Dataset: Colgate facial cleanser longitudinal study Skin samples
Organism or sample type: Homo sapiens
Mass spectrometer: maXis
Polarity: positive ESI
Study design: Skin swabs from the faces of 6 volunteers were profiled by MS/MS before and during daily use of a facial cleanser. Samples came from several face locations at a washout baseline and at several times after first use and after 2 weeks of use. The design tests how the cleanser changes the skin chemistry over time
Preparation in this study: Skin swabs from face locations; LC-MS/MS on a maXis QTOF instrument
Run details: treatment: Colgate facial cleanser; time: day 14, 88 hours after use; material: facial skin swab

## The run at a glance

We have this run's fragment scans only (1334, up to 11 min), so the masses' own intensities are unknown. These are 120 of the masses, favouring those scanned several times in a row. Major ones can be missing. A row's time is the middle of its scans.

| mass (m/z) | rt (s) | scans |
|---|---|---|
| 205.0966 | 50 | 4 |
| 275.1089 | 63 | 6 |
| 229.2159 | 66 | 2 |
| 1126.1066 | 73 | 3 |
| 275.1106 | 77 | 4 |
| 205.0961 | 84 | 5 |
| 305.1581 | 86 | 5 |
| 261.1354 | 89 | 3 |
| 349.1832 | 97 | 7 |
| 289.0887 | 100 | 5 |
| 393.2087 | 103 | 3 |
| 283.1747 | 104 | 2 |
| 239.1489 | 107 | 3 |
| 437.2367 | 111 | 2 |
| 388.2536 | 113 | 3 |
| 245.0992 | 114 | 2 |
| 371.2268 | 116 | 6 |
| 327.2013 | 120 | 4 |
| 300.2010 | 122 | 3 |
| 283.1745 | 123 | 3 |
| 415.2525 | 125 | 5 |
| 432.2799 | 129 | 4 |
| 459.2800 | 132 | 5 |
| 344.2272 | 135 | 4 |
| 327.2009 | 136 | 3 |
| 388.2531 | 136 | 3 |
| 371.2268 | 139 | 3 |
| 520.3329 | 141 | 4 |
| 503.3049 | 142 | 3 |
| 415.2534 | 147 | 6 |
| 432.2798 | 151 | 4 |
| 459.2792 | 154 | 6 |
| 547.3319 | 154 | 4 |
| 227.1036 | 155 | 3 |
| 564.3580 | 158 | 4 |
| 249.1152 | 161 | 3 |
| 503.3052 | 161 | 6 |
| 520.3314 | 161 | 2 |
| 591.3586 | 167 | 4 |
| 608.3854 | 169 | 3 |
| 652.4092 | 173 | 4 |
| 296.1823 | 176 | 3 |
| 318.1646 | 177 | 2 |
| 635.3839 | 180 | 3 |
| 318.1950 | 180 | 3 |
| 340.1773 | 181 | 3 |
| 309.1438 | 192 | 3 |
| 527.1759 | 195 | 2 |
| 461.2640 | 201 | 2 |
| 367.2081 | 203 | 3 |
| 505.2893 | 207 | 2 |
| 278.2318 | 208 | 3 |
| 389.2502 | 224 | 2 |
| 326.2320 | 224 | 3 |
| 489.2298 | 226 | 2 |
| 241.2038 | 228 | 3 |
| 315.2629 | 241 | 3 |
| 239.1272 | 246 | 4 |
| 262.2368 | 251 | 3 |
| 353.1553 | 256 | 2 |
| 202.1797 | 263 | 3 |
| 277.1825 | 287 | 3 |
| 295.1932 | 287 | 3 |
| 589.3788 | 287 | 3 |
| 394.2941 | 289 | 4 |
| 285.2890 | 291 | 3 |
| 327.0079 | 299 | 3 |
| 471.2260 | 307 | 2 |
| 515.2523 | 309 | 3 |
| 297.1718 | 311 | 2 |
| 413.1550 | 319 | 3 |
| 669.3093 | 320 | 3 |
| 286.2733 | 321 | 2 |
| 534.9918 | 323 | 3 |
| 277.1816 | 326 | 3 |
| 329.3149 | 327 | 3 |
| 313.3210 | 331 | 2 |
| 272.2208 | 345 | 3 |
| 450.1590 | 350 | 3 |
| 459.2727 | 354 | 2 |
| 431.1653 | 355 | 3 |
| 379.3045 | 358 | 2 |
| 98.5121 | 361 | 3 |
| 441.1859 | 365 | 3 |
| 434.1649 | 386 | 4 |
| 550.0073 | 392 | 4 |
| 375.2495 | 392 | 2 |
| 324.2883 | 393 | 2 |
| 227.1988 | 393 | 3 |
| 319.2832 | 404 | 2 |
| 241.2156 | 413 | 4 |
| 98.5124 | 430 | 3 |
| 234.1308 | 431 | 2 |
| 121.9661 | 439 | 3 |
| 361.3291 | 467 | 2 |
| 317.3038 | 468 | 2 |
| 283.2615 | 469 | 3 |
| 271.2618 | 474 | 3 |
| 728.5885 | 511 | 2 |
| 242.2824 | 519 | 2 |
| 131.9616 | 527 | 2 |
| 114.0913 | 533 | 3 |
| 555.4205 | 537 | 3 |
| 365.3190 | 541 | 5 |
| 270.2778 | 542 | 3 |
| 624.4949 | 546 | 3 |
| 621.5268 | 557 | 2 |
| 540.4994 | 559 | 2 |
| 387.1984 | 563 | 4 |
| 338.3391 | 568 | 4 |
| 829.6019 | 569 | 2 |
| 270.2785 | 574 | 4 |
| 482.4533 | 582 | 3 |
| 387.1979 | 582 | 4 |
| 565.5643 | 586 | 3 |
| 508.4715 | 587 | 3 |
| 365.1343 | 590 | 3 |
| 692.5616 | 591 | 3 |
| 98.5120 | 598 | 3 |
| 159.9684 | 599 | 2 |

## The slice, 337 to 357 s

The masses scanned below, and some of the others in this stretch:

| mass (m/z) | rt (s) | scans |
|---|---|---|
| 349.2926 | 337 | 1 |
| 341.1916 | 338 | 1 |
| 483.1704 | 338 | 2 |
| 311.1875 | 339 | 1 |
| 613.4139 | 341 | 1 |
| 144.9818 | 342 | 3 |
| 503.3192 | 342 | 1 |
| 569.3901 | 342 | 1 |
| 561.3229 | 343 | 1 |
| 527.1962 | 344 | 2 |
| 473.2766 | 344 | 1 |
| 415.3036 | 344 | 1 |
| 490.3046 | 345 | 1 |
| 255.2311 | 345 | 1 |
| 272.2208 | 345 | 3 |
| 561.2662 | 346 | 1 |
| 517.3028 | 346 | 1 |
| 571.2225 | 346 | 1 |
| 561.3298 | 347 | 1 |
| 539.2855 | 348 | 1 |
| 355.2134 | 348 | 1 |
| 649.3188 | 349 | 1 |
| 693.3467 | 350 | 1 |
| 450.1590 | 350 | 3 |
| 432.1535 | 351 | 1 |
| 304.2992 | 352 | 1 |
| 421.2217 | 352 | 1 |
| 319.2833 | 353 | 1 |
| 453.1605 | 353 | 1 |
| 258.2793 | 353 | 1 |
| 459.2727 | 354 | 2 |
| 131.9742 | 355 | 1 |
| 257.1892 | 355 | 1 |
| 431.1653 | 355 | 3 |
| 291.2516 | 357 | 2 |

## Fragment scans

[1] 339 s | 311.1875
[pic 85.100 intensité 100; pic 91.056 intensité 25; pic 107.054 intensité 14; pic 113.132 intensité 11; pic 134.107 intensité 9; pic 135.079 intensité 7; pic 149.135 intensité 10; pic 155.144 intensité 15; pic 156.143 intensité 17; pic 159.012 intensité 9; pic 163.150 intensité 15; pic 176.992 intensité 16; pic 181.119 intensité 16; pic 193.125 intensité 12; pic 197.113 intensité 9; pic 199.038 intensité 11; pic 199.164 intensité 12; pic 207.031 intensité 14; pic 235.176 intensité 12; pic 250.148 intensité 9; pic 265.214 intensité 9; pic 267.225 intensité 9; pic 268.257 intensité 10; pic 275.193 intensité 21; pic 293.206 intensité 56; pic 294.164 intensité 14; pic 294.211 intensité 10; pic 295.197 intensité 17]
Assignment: Low-mass fragments fit 155.144 C10H19O+, 113.132 C8H17+, 85.100 C6H13+. Formula: undetermined. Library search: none.

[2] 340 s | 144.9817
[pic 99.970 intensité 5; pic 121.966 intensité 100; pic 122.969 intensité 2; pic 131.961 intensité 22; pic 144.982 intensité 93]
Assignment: Reads as inorganic or metal-containing ion. Confidence 0.80.

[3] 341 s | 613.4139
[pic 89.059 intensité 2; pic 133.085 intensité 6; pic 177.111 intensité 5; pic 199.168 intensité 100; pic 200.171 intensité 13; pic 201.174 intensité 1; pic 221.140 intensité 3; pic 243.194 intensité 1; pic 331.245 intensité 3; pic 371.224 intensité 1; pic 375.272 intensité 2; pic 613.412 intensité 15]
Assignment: Tentatively CCCCCCCCCC(=O)OCCOCCOCCOCCOCCOCCOCCOCCOCCOCCO (C30H60O12, [M+H]+). Confidence 0.70.
Peaks: 613.412 C30H61O12+ precursor; 199.168 C12H23O2+; 177.111 C8H17O4+; 133.085 C6H13O3+
Ranked candidates for C30H60O12 [M+H]+: CCCCCCCCCC(=O)OCCOCCOCCOCCOCCOCCOCCOCCOCCOCCO, p=0.70; other, p=0.30

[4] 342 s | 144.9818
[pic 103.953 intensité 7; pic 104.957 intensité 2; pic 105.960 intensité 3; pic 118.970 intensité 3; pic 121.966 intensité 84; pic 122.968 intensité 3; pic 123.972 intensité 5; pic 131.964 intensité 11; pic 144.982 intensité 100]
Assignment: Reads as inorganic or metal-containing ion. Confidence 0.80.

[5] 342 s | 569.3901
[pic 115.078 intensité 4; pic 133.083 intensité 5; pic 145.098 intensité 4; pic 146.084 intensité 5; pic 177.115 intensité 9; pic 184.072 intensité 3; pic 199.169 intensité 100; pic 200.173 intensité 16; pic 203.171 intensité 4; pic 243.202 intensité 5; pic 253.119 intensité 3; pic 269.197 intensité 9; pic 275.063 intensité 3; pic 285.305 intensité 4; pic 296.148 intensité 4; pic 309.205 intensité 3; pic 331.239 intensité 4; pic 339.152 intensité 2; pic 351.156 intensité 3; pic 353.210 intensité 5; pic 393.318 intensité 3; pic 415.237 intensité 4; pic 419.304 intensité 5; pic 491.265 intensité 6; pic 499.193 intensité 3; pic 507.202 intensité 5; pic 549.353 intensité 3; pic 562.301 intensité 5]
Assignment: Tentatively CCCCCCCCCC(=O)OCCOCCOCCOCCOCCOCCOCCOCCOCCO (C28H56O11, [M+H]+). This scan alone may not settle the call. Confidence 0.62.
Peaks: 199.169 C12H23O2+
Ranked candidates for C28H56O11 [M+H]+: CCCCCCCCCC(=O)OCCOCCOCCOCCOCCOCCOCCOCCOCCO, p=0.62; other, p=0.38

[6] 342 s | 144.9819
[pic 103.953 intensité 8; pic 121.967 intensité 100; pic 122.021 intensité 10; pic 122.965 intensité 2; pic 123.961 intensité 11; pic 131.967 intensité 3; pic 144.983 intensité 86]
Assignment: Reads as inorganic or metal-containing ion. Confidence 0.80.

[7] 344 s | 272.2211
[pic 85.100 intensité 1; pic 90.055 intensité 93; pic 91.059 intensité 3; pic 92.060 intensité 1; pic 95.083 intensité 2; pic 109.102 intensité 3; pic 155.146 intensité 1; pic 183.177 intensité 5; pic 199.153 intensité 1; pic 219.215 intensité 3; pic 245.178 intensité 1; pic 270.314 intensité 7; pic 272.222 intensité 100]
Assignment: Likely formula C15H29NO3 ([M+H]+, ion C15H30NO3+). Confidence 0.87. Likely class: Carboxylic acids and derivatives. This scan alone may not settle the call.
Peaks: 272.222 C15H30NO3+ precursor; 90.055 C3H8NO2+
Ranked candidates for C15H29NO3 [M+H]+: N-Dodecanoyl-N-methylglycine, CCCCCCCCCCCC(=O)N(C)CC(=O)O, p=0.14; 2-(dodecanoylamino)propanoic acid, CCCCCCCCCCCC(=O)NC(C)C(=O)O, p=0.05; other, p=0.81

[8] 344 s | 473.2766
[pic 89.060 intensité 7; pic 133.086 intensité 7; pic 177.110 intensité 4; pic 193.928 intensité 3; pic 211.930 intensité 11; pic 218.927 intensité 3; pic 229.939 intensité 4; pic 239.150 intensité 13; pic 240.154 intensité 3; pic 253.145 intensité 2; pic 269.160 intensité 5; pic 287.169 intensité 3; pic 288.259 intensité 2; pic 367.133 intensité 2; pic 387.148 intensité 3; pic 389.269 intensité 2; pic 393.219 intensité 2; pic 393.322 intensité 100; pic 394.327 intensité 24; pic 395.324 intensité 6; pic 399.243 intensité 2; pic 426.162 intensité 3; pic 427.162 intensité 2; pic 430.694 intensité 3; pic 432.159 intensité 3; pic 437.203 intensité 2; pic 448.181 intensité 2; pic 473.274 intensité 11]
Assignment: Tentative composition C21H45O9S+. This ion alone may not settle the call. Confidence 0.82.
Peaks: 473.274 C21H45O9S+ precursor; 393.322 C21H45O6+; 269.160 C11H25O7+; 239.150 C10H23O6+; 177.110 C8H17O4+; 133.086 C6H13O3+; 89.060 C4H9O2+

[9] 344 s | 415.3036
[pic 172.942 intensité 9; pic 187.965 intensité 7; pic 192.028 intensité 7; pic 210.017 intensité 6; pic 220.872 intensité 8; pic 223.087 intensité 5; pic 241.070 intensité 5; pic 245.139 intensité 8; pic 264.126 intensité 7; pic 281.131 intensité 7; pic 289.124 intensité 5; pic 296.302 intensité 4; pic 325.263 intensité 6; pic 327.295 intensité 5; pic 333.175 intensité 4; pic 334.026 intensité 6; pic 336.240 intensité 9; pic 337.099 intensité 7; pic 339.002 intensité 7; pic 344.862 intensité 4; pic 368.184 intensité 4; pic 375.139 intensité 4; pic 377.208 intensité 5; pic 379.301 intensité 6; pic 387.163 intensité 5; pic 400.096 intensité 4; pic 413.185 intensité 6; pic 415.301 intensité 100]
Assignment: Composition C21H44NaO6+; not identified further. This ion alone may not settle the call.

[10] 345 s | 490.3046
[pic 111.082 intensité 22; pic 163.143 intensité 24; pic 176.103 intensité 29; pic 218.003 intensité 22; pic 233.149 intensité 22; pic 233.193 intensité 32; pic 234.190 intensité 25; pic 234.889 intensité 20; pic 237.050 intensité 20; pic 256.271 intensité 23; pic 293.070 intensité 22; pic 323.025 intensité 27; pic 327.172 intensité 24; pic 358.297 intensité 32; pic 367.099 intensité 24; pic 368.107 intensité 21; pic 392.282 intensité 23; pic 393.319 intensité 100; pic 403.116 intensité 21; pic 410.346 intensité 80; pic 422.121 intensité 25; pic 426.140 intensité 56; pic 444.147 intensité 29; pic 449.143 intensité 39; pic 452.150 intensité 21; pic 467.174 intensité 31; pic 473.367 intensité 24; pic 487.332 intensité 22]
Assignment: Composition C21H48NO9S+; not identified further. This scan alone may not settle the call.

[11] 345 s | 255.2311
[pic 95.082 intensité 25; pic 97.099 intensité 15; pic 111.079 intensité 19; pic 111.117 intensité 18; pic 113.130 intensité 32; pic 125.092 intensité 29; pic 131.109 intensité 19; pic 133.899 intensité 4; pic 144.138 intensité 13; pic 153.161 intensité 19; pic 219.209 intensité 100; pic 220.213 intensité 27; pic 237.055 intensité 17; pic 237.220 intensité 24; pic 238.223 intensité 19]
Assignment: Likely formula C16H30O2 ([M+H]+, ion C16H31O2+). Some main peaks are unassigned, so the spectrum may be mixed.

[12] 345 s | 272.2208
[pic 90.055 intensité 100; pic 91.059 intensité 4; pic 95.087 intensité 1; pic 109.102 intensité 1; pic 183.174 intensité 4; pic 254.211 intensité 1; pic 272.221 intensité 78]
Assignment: Likely 2-(dodecanoylamino)propanoic acid, CCCCCCCCCCCC(=O)NC(C)C(=O)O or a close isomer (C15H29NO3, [M+H]+). Confidence 0.82. Likely class: Carboxylic acids and derivatives.
Peaks: 272.221 C15H30NO3+ precursor; 183.174 C12H23O+; 90.055 C3H8NO2+
Ranked candidates for C15H29NO3 [M+H]+: 2-(dodecanoylamino)propanoic acid, CCCCCCCCCCCC(=O)NC(C)C(=O)O, p=0.40; N-Dodecanoyl-N-methylglycine, CCCCCCCCCCCC(=O)N(C)CC(=O)O, p=0.17; other, p=0.43

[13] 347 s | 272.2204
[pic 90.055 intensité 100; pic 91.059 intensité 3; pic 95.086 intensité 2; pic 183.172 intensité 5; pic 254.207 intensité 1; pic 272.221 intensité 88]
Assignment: Likely 2-(dodecanoylamino)propanoic acid, CCCCCCCCCCCC(=O)NC(C)C(=O)O or a close isomer (C15H29NO3, [M+H]+). Confidence 0.81.
Peaks: 272.221 C15H30NO3+ precursor; 90.055 C3H8NO2+
Ranked candidates for C15H29NO3 [M+H]+: 2-(dodecanoylamino)propanoic acid, CCCCCCCCCCCC(=O)NC(C)C(=O)O, p=0.40; N-Dodecanoyl-N-methylglycine, CCCCCCCCCCCC(=O)N(C)CC(=O)O, p=0.17; other, p=0.43

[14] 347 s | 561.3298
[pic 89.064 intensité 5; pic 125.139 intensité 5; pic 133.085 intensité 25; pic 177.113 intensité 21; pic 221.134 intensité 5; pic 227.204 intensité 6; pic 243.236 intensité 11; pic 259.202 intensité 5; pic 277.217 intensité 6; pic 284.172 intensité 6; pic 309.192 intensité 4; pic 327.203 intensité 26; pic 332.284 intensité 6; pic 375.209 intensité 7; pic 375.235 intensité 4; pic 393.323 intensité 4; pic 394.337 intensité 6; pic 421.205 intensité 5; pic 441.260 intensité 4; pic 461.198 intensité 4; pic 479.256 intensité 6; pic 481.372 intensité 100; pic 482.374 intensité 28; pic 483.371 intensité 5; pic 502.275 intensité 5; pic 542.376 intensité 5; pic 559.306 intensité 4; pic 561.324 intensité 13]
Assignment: Tentative composition C25H53O11S+. This ion alone may not settle the call. Confidence 0.70.
Peaks: 561.324 C25H53O11S+ precursor; 481.372 C25H53O8+; 393.323 C21H45O6+; 327.203 C14H31O8+; 309.192 C14H29O7+; 221.134 C14H21S+; 177.113 C8H17O4+; 133.085 C6H13O3+

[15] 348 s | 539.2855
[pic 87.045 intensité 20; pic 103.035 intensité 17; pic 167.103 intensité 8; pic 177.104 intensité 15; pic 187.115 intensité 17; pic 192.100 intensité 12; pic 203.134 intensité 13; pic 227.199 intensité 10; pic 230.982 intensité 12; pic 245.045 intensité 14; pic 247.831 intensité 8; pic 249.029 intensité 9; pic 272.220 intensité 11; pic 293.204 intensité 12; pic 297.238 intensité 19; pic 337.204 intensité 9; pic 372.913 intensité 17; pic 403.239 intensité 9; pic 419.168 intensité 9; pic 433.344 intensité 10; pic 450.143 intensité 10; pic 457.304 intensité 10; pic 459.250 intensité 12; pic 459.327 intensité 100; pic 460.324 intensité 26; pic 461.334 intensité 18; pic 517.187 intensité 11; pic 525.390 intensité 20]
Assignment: Likely formula C23H48O10S ([M+Na]+, ion C23H48NaO10S+). Confidence 0.83. Likely class: Organic sulfuric acids and derivatives. This ion alone may not settle the call.
Peaks: 459.327 C23H48NaO7+; 457.304 C21H45O10+; 337.204 C16H33O5S+; 297.238 C16H34NaO3+; 230.982 C4H7O9S+; 227.199 C14H27O2+; 187.115 C10H19OS+; 167.103 C8H16NaO2+; 87.045 C4H7O2+

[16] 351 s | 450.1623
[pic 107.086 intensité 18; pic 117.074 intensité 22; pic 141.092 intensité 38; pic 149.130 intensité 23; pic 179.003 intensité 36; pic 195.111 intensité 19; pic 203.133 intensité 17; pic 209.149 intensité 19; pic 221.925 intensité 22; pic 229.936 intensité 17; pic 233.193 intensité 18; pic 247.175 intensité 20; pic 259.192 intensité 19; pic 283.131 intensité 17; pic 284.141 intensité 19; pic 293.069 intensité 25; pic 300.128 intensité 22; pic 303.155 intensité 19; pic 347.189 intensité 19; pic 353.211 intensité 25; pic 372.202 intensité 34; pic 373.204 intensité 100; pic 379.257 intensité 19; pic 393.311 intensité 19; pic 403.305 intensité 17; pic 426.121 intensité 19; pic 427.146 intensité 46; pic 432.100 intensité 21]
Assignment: Low-mass fragments fit 141.092 C8H13O2+, 107.086 C8H11+. Formula: undetermined. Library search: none.

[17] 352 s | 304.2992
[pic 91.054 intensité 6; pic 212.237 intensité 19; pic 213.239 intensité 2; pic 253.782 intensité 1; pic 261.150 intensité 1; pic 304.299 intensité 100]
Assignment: [M]+ of C21H38N: Benzododecinium, CCCCCCCCCCCC[N+](C)(C)Cc1ccccc1, or an isomer much like it. Confidence 0.97. Likely class: Benzene and substituted derivatives.
Peaks: 304.299 C21H38N+ precursor; 212.237 C14H30N+; 91.054 C7H7+

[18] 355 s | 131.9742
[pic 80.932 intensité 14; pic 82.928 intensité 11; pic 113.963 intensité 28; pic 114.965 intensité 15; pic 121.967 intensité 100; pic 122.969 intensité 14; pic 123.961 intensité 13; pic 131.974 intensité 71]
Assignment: Reads as iron adduct ion (FeC2H6NO2+). Confidence 0.97.

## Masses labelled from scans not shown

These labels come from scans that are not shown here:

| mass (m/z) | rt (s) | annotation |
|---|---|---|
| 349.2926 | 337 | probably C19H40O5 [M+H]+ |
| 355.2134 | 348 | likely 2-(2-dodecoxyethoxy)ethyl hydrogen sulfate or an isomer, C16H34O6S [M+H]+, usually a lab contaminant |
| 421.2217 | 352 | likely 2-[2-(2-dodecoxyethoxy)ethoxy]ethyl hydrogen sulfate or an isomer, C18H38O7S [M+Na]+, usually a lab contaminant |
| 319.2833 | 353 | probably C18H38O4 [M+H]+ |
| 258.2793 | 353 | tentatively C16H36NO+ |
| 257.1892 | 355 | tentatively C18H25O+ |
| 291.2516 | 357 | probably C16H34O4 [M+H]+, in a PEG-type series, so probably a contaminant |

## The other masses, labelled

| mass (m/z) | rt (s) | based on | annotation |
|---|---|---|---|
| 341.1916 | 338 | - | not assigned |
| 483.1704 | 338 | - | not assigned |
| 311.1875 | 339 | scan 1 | not assigned |
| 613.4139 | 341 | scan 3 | tentatively CCCCCCCCCC(=O)OCCOCCOCCOCCOCCOCCOCCOCCOCCOCCO, C30H60O12 [M+H]+, usually a lab contaminant |
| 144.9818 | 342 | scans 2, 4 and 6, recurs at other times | probably an inorganic or metal-containing ion (perhaps background, or a peak's tail) |
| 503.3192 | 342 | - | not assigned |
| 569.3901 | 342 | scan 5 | tentatively CCCCCCCCCC(=O)OCCOCCOCCOCCOCCOCCOCCOCCOCCO, C28H56O11 [M+H]+, usually a lab contaminant |
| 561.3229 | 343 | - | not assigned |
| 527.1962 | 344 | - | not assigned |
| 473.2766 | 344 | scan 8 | tentatively C21H45O9S+, in a PEG-type series, so probably a contaminant |
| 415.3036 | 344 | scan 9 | probably C21H44NaO6+ |
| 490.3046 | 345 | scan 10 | probably C21H48NO9S+ |
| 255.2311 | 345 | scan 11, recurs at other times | probably C16H30O2 [M+H]+ (the spectrum may be mixed) (perhaps background, or a peak's tail) |
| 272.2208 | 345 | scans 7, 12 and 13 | likely 2-(dodecanoylamino)propanoic acid or an isomer, C15H29NO3 [M+H]+ |
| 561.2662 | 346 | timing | probably [M+2Na-H]+ of the molecule that gives 539.2855 (C23H48O10S) |
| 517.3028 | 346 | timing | probably [M+H]+ of the molecule that gives 539.2855 (C23H48O10S) |
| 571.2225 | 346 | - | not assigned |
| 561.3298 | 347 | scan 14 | tentatively C25H53O11S+, in a PEG-type series, so probably a contaminant |
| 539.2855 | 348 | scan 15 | probably C23H48O10S [M+Na]+ |
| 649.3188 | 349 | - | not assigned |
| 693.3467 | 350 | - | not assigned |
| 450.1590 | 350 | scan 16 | not assigned |
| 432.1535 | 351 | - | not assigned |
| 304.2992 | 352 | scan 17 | Benzododecinium or an isomer, C21H38N [M]+, usually a lab contaminant |
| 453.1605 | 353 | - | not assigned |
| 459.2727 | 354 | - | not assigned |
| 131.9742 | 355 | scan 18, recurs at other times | probably an iron adduct ion (perhaps background, or a peak's tail) |
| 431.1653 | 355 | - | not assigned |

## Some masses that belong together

- At 348 s, 3 masses probably come from one molecule, C23H48O10S: 539.2855 [M+Na]+, 517.3028 [M+H]+ and 561.2662 [M+2Na-H]+.